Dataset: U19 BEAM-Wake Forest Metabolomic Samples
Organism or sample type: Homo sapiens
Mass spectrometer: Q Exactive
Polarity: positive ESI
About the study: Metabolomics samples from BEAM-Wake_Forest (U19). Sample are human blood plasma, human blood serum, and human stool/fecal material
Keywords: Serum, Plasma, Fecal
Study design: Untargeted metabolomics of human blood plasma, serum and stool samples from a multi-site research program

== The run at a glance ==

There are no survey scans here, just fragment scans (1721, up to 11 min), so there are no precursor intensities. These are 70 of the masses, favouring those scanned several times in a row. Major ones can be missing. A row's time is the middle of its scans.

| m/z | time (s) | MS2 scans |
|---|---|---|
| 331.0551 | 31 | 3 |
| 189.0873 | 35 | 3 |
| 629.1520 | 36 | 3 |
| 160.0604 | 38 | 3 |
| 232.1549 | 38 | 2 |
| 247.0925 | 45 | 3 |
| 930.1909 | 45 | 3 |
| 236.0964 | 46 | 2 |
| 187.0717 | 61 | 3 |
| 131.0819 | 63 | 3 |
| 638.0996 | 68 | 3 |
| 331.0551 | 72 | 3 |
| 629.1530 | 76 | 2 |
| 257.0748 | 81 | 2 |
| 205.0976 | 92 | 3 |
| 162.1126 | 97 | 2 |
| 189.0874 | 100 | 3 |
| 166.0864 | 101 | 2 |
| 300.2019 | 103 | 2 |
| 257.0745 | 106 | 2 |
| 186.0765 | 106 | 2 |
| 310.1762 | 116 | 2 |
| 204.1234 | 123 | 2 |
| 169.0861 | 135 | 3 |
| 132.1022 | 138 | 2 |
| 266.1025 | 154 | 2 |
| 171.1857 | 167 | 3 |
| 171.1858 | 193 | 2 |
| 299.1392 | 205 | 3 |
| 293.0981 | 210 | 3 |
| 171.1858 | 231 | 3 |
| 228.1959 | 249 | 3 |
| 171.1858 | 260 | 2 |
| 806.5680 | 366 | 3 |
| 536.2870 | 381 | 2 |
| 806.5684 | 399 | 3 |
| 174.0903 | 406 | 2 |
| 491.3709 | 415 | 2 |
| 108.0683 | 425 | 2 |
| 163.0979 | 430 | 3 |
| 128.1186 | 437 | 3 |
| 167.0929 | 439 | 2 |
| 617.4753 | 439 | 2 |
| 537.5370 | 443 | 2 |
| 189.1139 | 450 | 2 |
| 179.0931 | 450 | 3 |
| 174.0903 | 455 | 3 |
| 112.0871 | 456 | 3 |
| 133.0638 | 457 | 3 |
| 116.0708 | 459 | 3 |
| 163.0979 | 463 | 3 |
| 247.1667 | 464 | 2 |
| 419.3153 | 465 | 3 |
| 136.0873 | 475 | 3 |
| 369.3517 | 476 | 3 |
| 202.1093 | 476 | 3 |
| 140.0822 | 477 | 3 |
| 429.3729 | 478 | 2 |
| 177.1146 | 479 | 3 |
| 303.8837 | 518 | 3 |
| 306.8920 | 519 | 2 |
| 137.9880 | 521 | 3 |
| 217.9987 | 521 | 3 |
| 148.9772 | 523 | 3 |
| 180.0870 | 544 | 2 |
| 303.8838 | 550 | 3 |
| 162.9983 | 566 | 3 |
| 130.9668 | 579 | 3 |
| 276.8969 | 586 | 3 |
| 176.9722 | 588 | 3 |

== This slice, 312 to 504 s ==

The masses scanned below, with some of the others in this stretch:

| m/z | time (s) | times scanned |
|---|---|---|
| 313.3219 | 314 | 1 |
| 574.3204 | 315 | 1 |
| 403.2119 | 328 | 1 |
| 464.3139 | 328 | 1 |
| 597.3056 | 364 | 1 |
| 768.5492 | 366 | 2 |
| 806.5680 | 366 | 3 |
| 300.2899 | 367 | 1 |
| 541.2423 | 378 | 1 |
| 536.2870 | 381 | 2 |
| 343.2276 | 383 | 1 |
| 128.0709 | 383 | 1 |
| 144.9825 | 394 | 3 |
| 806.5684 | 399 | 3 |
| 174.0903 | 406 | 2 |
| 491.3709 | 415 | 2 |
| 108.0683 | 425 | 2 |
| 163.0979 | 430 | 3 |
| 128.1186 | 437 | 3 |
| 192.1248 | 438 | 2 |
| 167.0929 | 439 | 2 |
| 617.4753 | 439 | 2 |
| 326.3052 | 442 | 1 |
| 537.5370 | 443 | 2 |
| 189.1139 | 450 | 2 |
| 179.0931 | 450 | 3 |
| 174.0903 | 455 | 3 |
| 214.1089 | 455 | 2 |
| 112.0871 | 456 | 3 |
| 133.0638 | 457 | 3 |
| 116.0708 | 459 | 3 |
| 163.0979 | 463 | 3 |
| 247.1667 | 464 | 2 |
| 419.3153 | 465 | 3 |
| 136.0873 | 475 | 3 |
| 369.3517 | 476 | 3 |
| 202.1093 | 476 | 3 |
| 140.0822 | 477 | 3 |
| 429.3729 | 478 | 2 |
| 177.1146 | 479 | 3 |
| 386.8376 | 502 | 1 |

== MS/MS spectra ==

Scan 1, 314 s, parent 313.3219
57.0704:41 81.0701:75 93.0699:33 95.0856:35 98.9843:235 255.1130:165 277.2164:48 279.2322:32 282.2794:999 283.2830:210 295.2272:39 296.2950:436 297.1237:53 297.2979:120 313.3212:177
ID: Likely formula C19H40N2O ([M+H]+, ion C19H41N2O+). Estimated probability 0.97.
Fragment ions: 57.0704 = C4H9+ | 81.0701 = C6H9+ | 282.2794 = C18H36NO+ loss of CH5N | 296.2950 = C19H38NO+ loss of NH3 | 313.3212 = C19H41N2O+ (precursor)

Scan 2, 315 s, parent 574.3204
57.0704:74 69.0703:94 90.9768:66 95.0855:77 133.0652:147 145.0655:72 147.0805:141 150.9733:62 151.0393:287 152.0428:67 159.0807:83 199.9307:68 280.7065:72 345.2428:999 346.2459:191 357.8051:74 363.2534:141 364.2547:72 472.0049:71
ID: Small ions: 95.0855 C7H11+, 69.0703 C5H9+, 57.0704 C4H9+.

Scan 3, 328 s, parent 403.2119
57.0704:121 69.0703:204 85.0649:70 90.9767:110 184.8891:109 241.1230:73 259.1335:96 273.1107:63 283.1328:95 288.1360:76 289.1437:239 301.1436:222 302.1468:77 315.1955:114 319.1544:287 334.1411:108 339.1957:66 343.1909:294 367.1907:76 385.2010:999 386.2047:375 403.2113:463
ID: Likely formula C23H30O6 ([M+H]+, ion C23H31O6+). Estimated probability 0.92.
Fragment ions: 57.0704 = C4H9+ | 69.0703 = C5H9+ | 85.0649 = C5H9O+ | 241.1230 = C16H17O2+ | 259.1335 = C16H19O3+ | 283.1328 = C18H19O3+ | 289.1437 = C17H21O4+ | 301.1436 = C18H21O4+ | 315.1955 = C20H27O3+ loss of C3H4O3 | 319.1544 = C18H23O5+ loss of C5H8O | 334.1411 = C18H22O6+• | 339.1957 = C22H27O3+ loss of CH2O2 + H2O | 343.1909 = C21H27O4+ loss of C2H4O2 | 367.1907 = C23H27O4+ loss of 2 H2O | 385.2010 = C23H29O5+ loss of H2O | 403.2113 = C23H31O6+ (precursor)

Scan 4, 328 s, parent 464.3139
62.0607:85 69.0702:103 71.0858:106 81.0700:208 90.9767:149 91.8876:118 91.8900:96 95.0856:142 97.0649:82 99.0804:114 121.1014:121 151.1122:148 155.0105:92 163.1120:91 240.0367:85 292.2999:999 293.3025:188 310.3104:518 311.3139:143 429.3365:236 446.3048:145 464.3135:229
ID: Probably LPE O-18:2, C23H46NO6P, as [M+H]+. Estimated probability 0.76.
Fragment ions: 62.0607 = C2H8NO+ | 69.0702 = C5H9+ | 71.0858 = C5H11+ | 81.0700 = C6H9+ | 95.0856 = C7H11+ | 97.0649 = C6H9O+ | 99.0804 = C6H11O+ | 121.1014 = C9H13+ | 151.1122 = C10H15O+ | 155.0105 = C3H8O5P+ | 163.1120 = C11H15O+ | 292.2999 = C20H38N+ | 310.3104 = C20H40NO+ | 446.3048 = C23H45NO5P+ loss of H2O | 464.3135 = C23H47NO6P+ (precursor)

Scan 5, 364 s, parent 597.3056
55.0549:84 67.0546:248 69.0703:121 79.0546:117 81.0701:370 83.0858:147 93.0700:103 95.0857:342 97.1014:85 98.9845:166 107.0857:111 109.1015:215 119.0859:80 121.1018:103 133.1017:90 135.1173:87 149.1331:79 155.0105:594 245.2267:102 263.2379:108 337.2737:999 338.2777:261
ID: A weak lead: LPI 18:2, C27H49O12P, [M+H]+. Estimated probability 0.62.
Fragment ions: 55.0549 = C4H7+ | 67.0546 = C5H7+ | 69.0703 = C5H9+ | 79.0546 = C6H7+ | 81.0701 = C6H9+ | 83.0858 = C6H11+ | 93.0700 = C7H9+ | 95.0857 = C7H11+ | 97.1014 = C7H13+ | 98.9845 = H4O4P+ | 107.0857 = C8H11+ | 109.1015 = C8H13+ | 119.0859 = C9H11+ | 121.1018 = C9H13+ | 133.1017 = C10H13+ | 135.1173 = C10H15+ | 149.1331 = C11H17+ | 155.0105 = C3H8O5P+ | 245.2267 = C18H29+ | 263.2379 = C18H31O+ | 337.2737 = C21H37O3+

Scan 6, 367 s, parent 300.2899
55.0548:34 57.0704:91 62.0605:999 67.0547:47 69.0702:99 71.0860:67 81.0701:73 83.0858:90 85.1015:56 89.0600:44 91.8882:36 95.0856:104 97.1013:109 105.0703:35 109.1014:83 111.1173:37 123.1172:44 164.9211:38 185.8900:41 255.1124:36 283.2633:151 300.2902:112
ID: Lipid: NAE 16:0 (C18H37NO2, [M+H]+).
Fragment ions: 57.0704 = C4H9+ | 62.0605 = C2H8NO+ | 67.0547 = C5H7+ | 69.0702 = C5H9+ | 71.0860 = C5H11+ | 81.0701 = C6H9+ | 83.0858 = C6H11+ | 85.1015 = C6H13+ | 95.0856 = C7H11+ | 97.1013 = C7H13+ | 109.1014 = C8H13+ | 123.1172 = C9H15+ | 283.2633 = C18H35O2+ loss of NH3 | 300.2902 = C18H38NO2+ (precursor)

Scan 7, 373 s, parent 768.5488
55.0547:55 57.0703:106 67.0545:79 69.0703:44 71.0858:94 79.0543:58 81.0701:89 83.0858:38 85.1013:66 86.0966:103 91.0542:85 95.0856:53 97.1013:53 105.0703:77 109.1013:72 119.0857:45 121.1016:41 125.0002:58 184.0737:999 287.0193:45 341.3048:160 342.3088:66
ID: Small ions: 109.1013 C8H13+, 105.0703 C8H9+, 97.1013 C7H13+, 95.0856 C7H11+, 91.0542 C7H7+, 86.0966 C5H12N+, 85.1013 C6H13+, 81.0701 C6H9+, 79.0543 C6H7+, 71.0858 C5H11+, 67.0545 C5H7+, 57.0703 C4H9+, 55.0547 C4H7+.

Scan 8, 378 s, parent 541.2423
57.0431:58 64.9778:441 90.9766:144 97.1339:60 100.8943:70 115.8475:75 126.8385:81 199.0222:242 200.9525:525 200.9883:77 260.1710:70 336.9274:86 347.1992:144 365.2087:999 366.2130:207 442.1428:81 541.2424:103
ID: Ion formula probably C28H38NaO9+. Another ion of the same compound would help confirm this. Estimated probability 0.69.
Fragment ions: 199.0222 = C6H8NaO6+ | 347.1992 = C22H28NaO2+ | 365.2087 = C22H30NaO3+ | 541.2424 = C28H38NaO9+ (precursor)

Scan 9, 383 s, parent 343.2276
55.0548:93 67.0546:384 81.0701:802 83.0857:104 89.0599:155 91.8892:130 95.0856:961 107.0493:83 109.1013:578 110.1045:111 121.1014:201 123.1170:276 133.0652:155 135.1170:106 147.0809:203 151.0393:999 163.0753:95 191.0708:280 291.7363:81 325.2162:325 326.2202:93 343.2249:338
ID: Composition C22H31O3+; not identified further. Estimated probability 1.00.
Fragment ions: 55.0548 = C4H7+ | 67.0546 = C5H7+ | 81.0701 = C6H9+ | 83.0857 = C6H11+ | 95.0856 = C7H11+ | 107.0493 = C7H7O+ | 109.1013 = C8H13+ | 121.1014 = C9H13+ | 123.1170 = C9H15+ | 133.0652 = C9H9O+ | 135.1170 = C10H15+ | 147.0809 = C10H11O+ | 151.0393 = C8H7O3+ | 163.0753 = C10H11O2+ | 191.0708 = C11H11O3+ | 325.2162 = C22H29O2+ loss of H2O | 343.2249 = C22H31O3+ (precursor)

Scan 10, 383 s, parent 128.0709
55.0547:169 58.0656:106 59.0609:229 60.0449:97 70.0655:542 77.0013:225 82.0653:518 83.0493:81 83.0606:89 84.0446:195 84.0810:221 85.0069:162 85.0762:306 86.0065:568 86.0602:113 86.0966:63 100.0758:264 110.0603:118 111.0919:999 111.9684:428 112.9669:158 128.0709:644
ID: Ion formula probably C6H10NO2+.

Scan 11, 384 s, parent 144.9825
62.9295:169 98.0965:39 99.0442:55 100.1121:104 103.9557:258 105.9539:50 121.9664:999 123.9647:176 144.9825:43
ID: Likely inorganic or metal-containing ion. Estimated probability 0.80.

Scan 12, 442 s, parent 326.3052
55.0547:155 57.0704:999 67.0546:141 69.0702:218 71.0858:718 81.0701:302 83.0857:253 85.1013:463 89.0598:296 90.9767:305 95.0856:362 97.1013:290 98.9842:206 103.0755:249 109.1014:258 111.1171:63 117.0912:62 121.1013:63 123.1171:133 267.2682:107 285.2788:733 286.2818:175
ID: Composition C20H40NO2+; not identified further. Estimated probability 0.99.
Fragment ions: 55.0547 = C4H7+ | 57.0704 = C4H9+ | 67.0546 = C5H7+ | 69.0702 = C5H9+ | 71.0858 = C5H11+ | 81.0701 = C6H9+ | 83.0857 = C6H11+ | 85.1013 = C6H13+ | 95.0856 = C7H11+ | 97.1013 = C7H13+ | 103.0755 = C5H11O2+ | 109.1014 = C8H13+ | 111.1171 = C8H15+ | 117.0912 = C6H13O2+ | 121.1013 = C9H13+ | 123.1171 = C9H15+ | 267.2682 = C18H35O+ loss of C2H5NO | 285.2788 = C18H37O2+ loss of C2H3N

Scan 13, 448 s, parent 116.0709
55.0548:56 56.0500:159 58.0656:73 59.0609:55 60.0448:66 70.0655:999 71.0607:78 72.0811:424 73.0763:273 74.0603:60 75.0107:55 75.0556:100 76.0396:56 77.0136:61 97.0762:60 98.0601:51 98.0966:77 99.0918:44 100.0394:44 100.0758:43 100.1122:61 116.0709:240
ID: Composition C5H10NO2+; not identified further. Possibly formed in the source. Estimated probability 1.00.
Fragment ions: 55.0548 = C4H7+ loss of CH3NO2 | 56.0500 = C3H6N+ loss of C2H4O2 | 58.0656 = C3H8N+ loss of C2H2O2 | 60.0448 = C2H6NO+ loss of C3H4O | 70.0655 = C4H8N+ loss of CH2O2 | 72.0811 = C4H10N+ loss of CO2 | 74.0603 = C3H8NO+ loss of C2H2O | 76.0396 = C2H6NO2+ loss of C3H4 | 98.0601 = C5H8NO+ loss of H2O | 100.0394 = C4H6NO2+ loss of CH4 | 116.0709 = C5H10NO2+ (precursor)

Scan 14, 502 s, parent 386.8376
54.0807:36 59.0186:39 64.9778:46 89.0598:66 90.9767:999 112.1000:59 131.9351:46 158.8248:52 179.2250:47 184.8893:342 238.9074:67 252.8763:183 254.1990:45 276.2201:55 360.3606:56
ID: Likely inorganic or metal-containing ion. Estimated probability 0.80.

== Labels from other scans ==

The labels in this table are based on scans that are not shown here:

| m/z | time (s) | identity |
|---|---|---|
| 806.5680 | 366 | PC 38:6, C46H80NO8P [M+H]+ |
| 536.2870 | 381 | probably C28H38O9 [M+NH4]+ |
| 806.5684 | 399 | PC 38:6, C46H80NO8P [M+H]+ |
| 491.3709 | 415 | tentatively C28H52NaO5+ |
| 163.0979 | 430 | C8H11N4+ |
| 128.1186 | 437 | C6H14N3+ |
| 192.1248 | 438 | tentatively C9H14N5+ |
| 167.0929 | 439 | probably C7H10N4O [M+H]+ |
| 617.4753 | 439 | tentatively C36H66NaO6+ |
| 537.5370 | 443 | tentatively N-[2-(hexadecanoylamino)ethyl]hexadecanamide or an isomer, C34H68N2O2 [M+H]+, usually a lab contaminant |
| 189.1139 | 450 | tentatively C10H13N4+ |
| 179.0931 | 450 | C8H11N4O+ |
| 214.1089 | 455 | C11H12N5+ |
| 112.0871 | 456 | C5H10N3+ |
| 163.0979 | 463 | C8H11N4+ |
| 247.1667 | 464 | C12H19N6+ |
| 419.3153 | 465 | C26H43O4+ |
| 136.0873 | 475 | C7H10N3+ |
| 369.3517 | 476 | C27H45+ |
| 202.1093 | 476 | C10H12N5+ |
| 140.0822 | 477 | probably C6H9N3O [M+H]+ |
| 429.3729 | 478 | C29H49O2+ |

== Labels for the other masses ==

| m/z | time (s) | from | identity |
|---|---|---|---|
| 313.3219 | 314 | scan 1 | probably C19H40N2O [M+H]+ |
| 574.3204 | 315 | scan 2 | unassigned |
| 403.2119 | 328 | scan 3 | probably C23H30O6 [M+H]+ |
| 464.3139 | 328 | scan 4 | likely LPE O-18:2, C23H46NO6P [M+H]+ |
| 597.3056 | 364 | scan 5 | tentatively LPI 18:2, C27H49O12P [M+H]+ |
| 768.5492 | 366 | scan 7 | unassigned |
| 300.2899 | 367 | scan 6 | NAE 16:0, C18H37NO2 [M+H]+ |
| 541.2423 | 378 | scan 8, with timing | probably [M+Na]+ of the molecule that gives 536.2870 (C28H38O9) |
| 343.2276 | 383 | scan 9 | C22H31O3+ |
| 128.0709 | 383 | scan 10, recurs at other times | tentatively C6H10NO2+ (perhaps background, or a peak's tail) |
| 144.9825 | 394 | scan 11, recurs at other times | probably an inorganic or metal-containing ion (perhaps background, or a peak's tail) |
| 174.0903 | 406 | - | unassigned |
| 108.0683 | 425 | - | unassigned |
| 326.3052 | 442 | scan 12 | C20H40NO2+ |
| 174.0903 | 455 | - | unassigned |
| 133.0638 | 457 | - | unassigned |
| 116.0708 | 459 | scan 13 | C5H10NO2+ |
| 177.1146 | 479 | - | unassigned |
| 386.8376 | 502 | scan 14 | probably an inorganic or metal-containing ion |

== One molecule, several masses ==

- At 381 s, 2 masses probably come from one molecule, C28H38O9: 536.2870 [M+NH4]+ and 541.2423 [M+Na]+.